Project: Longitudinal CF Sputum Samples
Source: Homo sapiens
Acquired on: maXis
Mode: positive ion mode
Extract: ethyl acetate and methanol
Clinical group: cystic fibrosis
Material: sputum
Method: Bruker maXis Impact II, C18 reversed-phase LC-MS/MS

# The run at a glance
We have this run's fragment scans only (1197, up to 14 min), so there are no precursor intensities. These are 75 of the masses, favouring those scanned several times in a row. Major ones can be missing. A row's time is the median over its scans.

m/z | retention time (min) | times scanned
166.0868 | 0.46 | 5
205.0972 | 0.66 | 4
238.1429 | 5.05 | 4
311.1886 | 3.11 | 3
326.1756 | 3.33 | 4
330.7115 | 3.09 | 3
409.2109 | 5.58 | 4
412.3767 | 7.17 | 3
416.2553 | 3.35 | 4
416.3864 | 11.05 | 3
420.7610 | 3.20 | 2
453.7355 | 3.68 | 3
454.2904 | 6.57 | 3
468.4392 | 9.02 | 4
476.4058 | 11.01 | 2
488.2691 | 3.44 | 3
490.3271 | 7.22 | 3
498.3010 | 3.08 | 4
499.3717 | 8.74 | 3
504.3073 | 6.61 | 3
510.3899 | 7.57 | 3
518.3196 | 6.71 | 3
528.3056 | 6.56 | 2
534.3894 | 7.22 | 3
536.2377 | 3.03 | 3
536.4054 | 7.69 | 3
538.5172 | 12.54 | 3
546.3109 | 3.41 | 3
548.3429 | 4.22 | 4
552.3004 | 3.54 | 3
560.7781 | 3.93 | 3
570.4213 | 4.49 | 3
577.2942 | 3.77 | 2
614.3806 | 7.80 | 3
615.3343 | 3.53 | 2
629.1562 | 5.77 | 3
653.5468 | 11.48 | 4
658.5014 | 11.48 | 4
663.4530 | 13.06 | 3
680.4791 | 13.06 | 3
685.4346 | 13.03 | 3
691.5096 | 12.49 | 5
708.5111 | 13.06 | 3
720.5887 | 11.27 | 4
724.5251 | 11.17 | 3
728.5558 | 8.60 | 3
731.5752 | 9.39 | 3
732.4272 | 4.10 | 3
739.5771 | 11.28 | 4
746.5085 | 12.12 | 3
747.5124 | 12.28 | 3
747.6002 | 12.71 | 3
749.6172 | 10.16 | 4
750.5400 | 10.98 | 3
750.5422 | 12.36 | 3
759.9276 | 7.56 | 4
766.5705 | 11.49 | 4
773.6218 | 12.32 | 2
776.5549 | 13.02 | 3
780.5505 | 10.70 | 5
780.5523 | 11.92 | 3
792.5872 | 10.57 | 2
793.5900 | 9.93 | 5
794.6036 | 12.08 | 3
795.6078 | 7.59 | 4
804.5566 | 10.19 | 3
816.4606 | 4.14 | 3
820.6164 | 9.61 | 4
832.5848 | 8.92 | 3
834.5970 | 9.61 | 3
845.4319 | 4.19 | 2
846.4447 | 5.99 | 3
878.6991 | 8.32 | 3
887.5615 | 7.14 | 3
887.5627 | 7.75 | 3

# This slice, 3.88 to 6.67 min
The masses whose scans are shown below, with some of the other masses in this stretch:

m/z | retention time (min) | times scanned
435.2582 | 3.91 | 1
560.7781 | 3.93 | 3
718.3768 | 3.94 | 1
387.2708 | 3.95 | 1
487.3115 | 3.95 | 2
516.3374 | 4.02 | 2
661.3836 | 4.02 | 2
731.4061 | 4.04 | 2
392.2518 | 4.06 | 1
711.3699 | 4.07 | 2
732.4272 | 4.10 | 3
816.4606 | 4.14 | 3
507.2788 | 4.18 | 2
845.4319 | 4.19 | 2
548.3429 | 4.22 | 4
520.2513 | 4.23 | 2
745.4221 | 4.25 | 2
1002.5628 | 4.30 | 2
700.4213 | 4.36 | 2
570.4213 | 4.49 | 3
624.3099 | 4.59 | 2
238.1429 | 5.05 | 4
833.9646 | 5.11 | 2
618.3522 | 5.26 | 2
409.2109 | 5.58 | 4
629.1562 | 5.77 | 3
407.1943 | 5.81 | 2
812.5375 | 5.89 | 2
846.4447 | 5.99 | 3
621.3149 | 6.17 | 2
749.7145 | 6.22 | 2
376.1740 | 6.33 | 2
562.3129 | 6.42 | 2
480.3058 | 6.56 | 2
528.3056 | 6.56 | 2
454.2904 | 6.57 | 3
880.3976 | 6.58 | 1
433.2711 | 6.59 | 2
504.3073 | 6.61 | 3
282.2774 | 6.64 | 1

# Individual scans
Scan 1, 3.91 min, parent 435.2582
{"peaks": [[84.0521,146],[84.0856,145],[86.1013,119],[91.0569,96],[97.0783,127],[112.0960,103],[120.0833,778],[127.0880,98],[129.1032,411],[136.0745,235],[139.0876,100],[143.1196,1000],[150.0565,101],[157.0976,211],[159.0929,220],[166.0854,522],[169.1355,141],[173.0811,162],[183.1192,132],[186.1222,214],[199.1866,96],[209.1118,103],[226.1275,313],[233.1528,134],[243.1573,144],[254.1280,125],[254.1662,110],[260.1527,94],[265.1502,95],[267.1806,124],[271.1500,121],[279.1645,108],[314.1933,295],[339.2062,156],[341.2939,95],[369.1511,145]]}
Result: Tentative composition C22H35N4O5+.

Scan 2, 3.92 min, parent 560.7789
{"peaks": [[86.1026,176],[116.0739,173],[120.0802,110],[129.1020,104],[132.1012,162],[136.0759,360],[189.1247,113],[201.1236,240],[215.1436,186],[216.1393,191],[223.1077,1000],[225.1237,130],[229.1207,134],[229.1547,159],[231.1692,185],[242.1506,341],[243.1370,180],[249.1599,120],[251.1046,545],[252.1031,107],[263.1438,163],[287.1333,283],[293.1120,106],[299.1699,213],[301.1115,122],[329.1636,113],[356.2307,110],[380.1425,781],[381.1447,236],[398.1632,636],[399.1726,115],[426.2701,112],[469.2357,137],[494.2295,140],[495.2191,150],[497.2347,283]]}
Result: By mass alone: 136.0759 C8H10NO+, 129.1020 C6H13N2O+, 120.0802 C8H10N+.

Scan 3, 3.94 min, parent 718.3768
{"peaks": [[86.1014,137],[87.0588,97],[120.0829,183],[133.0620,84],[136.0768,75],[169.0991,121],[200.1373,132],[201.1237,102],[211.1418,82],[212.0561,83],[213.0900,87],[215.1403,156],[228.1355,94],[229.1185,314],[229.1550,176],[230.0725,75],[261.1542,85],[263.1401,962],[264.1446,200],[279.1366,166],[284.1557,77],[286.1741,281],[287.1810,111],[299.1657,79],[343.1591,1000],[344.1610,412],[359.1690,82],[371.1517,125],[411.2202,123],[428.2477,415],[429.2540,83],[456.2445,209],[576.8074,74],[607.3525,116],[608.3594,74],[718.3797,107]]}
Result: C34H52N7O10+; most likely C34H51N7O10 as [M+H]+. No structure assigned.
Annotated peaks:
  201.1237: C9H17N2O3+
  212.0561: C10H6N5O+
  213.0900: C14H13O2+
  215.1403: C13H17N3+•
  229.1550: C11H21N2O3+
  261.1542: C10H21N4O4+
  263.1401: C17H17N3+•
  279.1366: C19H19O2+
  284.1557: C8H22N5O6+
  287.1810: C11H23N6O3+
  299.1657: C8H23N6O6+
  456.2445: C20H34N5O7+
  718.3797: C34H52N7O10+ (precursor)

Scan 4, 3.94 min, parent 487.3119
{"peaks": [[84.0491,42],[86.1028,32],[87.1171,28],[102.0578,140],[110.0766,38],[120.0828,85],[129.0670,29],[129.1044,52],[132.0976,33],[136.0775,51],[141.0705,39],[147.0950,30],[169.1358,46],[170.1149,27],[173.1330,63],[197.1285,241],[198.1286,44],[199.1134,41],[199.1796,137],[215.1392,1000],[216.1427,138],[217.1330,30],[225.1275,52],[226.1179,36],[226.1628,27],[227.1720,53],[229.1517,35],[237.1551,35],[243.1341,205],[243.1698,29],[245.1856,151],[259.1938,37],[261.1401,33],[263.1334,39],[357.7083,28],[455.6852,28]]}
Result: Tentative composition C23H43N4O7+. A better scan would help confirm this.
Annotated peaks:
  197.1285: C10H17N2O2+
  199.1796: C11H23N2O+
  215.1392: C10H19N2O3+
  225.1275: C16H17O+
  243.1341: C11H19N2O4+
  245.1856: C12H25N2O3+

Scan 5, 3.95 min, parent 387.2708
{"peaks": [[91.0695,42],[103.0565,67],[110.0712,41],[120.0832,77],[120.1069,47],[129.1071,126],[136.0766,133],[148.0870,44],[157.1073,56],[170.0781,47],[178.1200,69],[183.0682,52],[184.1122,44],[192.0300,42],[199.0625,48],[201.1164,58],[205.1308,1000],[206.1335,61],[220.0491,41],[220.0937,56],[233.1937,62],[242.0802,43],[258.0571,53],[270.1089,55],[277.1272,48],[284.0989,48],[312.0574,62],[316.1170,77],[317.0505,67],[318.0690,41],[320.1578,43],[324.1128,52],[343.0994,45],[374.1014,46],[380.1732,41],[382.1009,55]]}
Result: Composition C20H36N4NaO2+; not identified further. A better scan would help confirm this.
Annotated peaks:
  110.0712: C5H8N3+
  148.0870: C8H10N3+
  157.1073: C6H13N4O+
  178.1200: C9H17NNaO+
  184.1122: C13H14N+
  205.1308: C10H18N2NaO+ loss of C10H18N2O

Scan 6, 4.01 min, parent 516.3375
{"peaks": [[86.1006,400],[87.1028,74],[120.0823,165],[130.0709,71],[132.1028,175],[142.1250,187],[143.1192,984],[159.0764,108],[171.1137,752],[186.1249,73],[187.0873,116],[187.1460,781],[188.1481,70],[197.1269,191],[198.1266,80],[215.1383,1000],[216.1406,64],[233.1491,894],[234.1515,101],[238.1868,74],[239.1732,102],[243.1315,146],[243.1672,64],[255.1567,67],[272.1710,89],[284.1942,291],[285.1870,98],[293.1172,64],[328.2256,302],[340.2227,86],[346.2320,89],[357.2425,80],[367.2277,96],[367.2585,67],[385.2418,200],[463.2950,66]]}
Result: Composition C24H46N5O7+; not identified further. A better scan would help confirm this.

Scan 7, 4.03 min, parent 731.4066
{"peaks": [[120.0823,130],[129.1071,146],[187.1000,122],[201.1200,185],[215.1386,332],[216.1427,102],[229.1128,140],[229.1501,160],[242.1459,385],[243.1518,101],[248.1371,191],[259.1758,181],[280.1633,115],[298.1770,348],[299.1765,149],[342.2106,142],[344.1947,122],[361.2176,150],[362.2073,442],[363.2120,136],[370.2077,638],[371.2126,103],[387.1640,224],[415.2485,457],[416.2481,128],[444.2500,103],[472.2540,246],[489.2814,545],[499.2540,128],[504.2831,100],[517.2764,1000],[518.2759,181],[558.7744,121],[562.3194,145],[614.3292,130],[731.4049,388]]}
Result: C35H55N8O9+; most likely C35H54N8O9 as [M+H]+. No structure assigned. A better scan would help confirm this.
Annotated peaks:
  215.1386: C10H19N2O3+
  229.1128: C5H17N4O6+
  242.1459: C6H20N5O5+
  259.1758: C11H23N4O3+
  342.2106: C14H32NO8+
  361.2176: C14H29N6O5+
  416.2481: C18H34N5O6+
  499.2540: C26H35N4O6+
  731.4049: C35H55N8O9+ (precursor)

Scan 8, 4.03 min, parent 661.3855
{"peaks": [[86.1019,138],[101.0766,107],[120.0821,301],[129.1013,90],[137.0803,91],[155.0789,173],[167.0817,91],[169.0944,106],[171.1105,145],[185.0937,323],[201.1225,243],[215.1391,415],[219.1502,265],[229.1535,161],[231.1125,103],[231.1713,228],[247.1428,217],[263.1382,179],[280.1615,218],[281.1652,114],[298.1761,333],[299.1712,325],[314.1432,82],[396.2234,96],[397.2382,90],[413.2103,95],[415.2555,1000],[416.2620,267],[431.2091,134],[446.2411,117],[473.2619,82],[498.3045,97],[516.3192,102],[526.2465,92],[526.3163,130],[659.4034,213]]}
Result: Tentative composition C33H53N6O8+. A better scan would help confirm this.
Annotated peaks:
  129.1013: C6H13N2O+
  137.0803: C5H13O4+
  155.0789: C5H9N5O+•
  167.0817: C8H11N2O2+
  169.0944: C6H11N5O+•
  185.0937: C11H11N3+•
  201.1225: C9H17N2O3+
  215.1391: C10H19N2O3+
  229.1535: C11H21N2O3+
  231.1125: C13H15N2O2+
  231.1713: C14H21N3+•
  247.1428: C14H19N2O2+
  263.1382: C14H19N2O3+
  280.1615: C9H22N5O5+
  281.1652: C18H21N2O+
  298.1761: C14H24N3O4+
  299.1712: C13H23N4O4+
  396.2234: C18H30N5O5+
  416.2620: C21H38NO7+

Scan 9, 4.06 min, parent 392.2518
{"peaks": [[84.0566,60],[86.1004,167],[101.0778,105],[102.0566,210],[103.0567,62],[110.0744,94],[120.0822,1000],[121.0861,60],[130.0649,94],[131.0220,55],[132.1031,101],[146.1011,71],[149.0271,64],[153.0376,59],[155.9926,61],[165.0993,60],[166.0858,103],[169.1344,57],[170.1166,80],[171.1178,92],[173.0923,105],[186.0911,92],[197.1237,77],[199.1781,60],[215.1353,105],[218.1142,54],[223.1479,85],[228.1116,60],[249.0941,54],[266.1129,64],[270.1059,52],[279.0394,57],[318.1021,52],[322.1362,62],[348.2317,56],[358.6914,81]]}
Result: C21H34N3O4+; most likely C21H33N3O4 as [M+H]+. No structure assigned.

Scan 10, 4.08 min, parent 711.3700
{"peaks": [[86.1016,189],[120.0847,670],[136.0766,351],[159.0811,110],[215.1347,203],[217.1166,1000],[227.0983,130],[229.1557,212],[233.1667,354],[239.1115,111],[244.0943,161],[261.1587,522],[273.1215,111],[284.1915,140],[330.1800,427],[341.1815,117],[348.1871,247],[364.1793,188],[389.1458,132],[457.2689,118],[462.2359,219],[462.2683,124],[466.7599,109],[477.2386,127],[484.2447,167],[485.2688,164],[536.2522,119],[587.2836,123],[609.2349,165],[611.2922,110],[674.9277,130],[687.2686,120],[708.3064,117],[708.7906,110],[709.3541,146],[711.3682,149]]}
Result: C36H51N6O9+; most likely C36H50N6O9 as [M+H]+. No structure assigned. Likely class: Polypeptides. A better scan would help confirm this.
Annotated peaks:
  227.0983: C5H15N4O6+
  229.1557: C14H19N3+•
  239.1115: C9H19O7+
  261.1587: C15H21N2O2+
  284.1915: C9H26N5O5+
  330.1800: C18H24N3O3+
  348.1871: C13H26N5O6+
  364.1793: C25H22N3+
  536.2522: C33H34N3O4+
  611.2922: C33H43N2O9+ loss of C3H8N4
  711.3682: C36H51N6O9+ (precursor)

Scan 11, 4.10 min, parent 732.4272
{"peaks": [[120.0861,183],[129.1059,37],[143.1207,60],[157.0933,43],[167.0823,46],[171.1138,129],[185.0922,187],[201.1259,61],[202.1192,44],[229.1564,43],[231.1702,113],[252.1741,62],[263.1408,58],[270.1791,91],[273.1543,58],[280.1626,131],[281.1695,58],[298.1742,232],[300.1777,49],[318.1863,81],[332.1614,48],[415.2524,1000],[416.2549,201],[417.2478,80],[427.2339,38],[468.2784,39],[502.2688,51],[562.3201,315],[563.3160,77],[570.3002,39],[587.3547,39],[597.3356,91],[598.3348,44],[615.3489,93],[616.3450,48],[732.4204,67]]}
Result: C36H58N7O9+; most likely C36H57N7O9 as [M+H]+. No structure assigned.
Annotated peaks:
  185.0922: C8H13N2O3+
  231.1702: C11H23N2O3+
  252.1741: C18H22N+
  273.1543: C11H21N4O4+
  281.1695: C11H25N2O6+
  318.1863: C11H24N7O4+
  563.3160: C27H43N6O7+ loss of C9H15NO2
  732.4204: C36H58N7O9+ (precursor)

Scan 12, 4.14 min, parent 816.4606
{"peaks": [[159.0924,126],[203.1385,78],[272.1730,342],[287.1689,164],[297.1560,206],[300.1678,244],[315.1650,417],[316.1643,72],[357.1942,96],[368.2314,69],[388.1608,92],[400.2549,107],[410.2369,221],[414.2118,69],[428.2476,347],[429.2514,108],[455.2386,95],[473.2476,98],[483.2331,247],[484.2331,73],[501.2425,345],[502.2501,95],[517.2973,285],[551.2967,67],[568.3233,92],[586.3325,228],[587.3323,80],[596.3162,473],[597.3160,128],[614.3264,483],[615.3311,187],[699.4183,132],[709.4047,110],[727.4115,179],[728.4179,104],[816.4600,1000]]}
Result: Tentative composition C39H62N9O10+.
Annotated peaks:
  203.1385: C9H19N2O3+
  287.1689: C10H21N7O3+•
  300.1678: C13H18N9+
  316.1643: C17H22N3O3+
  357.1942: C24H25N2O+
  699.4183: C35H55N8O7+ loss of C4H7NO3
  709.4047: C36H53N8O7+ loss of C3H9NO3
  727.4115: C36H55N8O8+ loss of C3H7NO2
  816.4600: C39H62N9O10+ (precursor)

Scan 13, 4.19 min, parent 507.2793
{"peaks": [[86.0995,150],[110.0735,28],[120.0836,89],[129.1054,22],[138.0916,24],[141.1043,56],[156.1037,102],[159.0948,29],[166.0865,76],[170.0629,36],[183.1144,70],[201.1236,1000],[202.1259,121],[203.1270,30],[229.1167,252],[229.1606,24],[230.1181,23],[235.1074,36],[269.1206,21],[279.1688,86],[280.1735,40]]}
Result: C25H39N4O7+; most likely C25H38N4O7 as [M+H]+. No structure assigned. A better scan would help confirm this.
Possible structures for C25H38N4O7 [M+H]+ (probability):
  CC(C)CC(NC(=O)C(NC(=O)C(N)CCC(=O)O)C(C)C)C(=O)NC(Cc1ccccc1)C(=O)O: 0.17
  something else: 0.83
Annotated peaks:
  166.0865: C9H12NO2+
  201.1236: C9H17N2O3+
  229.1167: C10H17N2O4+
  279.1688: C15H23N2O3+

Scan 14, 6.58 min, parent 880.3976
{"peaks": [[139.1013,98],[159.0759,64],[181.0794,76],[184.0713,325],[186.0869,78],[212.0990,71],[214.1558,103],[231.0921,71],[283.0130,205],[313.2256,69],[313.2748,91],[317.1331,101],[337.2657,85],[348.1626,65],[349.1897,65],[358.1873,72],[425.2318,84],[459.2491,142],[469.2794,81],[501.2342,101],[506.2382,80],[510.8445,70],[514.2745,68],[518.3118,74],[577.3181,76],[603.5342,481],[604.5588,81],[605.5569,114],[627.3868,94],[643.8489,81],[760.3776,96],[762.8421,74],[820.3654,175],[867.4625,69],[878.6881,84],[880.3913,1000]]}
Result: By mass alone: 159.0759 C6H11N2O3+.

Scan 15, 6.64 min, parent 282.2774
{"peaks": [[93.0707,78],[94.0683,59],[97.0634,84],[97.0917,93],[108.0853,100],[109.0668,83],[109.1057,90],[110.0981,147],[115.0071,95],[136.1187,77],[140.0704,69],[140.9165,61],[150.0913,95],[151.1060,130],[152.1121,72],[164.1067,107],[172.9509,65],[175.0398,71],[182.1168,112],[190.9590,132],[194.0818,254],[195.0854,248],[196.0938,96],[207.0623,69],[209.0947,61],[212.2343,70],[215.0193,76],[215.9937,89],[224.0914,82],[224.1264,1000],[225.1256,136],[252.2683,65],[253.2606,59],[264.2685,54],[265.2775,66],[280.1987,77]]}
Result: Tentative composition C18H36NO+. Much of the strong signal is not assigned to this ion.

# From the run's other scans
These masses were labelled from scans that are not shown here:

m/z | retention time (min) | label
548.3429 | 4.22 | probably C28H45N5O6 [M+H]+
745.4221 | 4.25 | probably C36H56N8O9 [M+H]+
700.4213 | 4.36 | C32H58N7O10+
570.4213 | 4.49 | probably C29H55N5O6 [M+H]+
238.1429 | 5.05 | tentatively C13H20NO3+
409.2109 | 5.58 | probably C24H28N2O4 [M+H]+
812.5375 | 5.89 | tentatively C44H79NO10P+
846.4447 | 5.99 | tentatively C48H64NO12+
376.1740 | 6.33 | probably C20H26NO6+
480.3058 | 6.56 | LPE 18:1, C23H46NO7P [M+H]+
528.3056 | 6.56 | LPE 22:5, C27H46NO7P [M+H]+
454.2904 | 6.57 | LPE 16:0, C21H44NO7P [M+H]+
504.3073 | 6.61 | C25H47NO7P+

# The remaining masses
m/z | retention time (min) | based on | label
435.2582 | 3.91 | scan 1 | tentatively C22H35N4O5+
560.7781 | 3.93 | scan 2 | unlabelled
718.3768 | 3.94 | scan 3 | probably C34H51N7O10 [M+H]+
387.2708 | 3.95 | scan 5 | probably C20H36N4NaO2+
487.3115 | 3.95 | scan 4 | tentatively C23H43N4O7+
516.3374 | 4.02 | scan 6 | probably C24H46N5O7+
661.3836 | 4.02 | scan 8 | tentatively C33H53N6O8+
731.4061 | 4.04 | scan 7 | probably C35H54N8O9 [M+H]+
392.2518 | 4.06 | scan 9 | probably C21H33N3O4 [M+H]+
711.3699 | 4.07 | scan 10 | probably C36H50N6O9 [M+H]+
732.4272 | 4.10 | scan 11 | probably C36H57N7O9 [M+H]+
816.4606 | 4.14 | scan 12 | tentatively C39H62N9O10+
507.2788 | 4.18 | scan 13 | probably C25H38N4O7 [M+H]+
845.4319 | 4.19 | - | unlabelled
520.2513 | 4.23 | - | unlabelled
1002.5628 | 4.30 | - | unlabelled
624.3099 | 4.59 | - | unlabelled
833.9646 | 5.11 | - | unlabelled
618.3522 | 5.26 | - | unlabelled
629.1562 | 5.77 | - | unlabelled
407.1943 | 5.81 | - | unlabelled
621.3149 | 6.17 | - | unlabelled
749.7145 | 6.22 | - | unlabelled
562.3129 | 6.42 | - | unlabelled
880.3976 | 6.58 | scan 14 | unlabelled
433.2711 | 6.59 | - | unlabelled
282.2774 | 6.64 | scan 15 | tentatively C18H36NO+ (the spectrum may be mixed)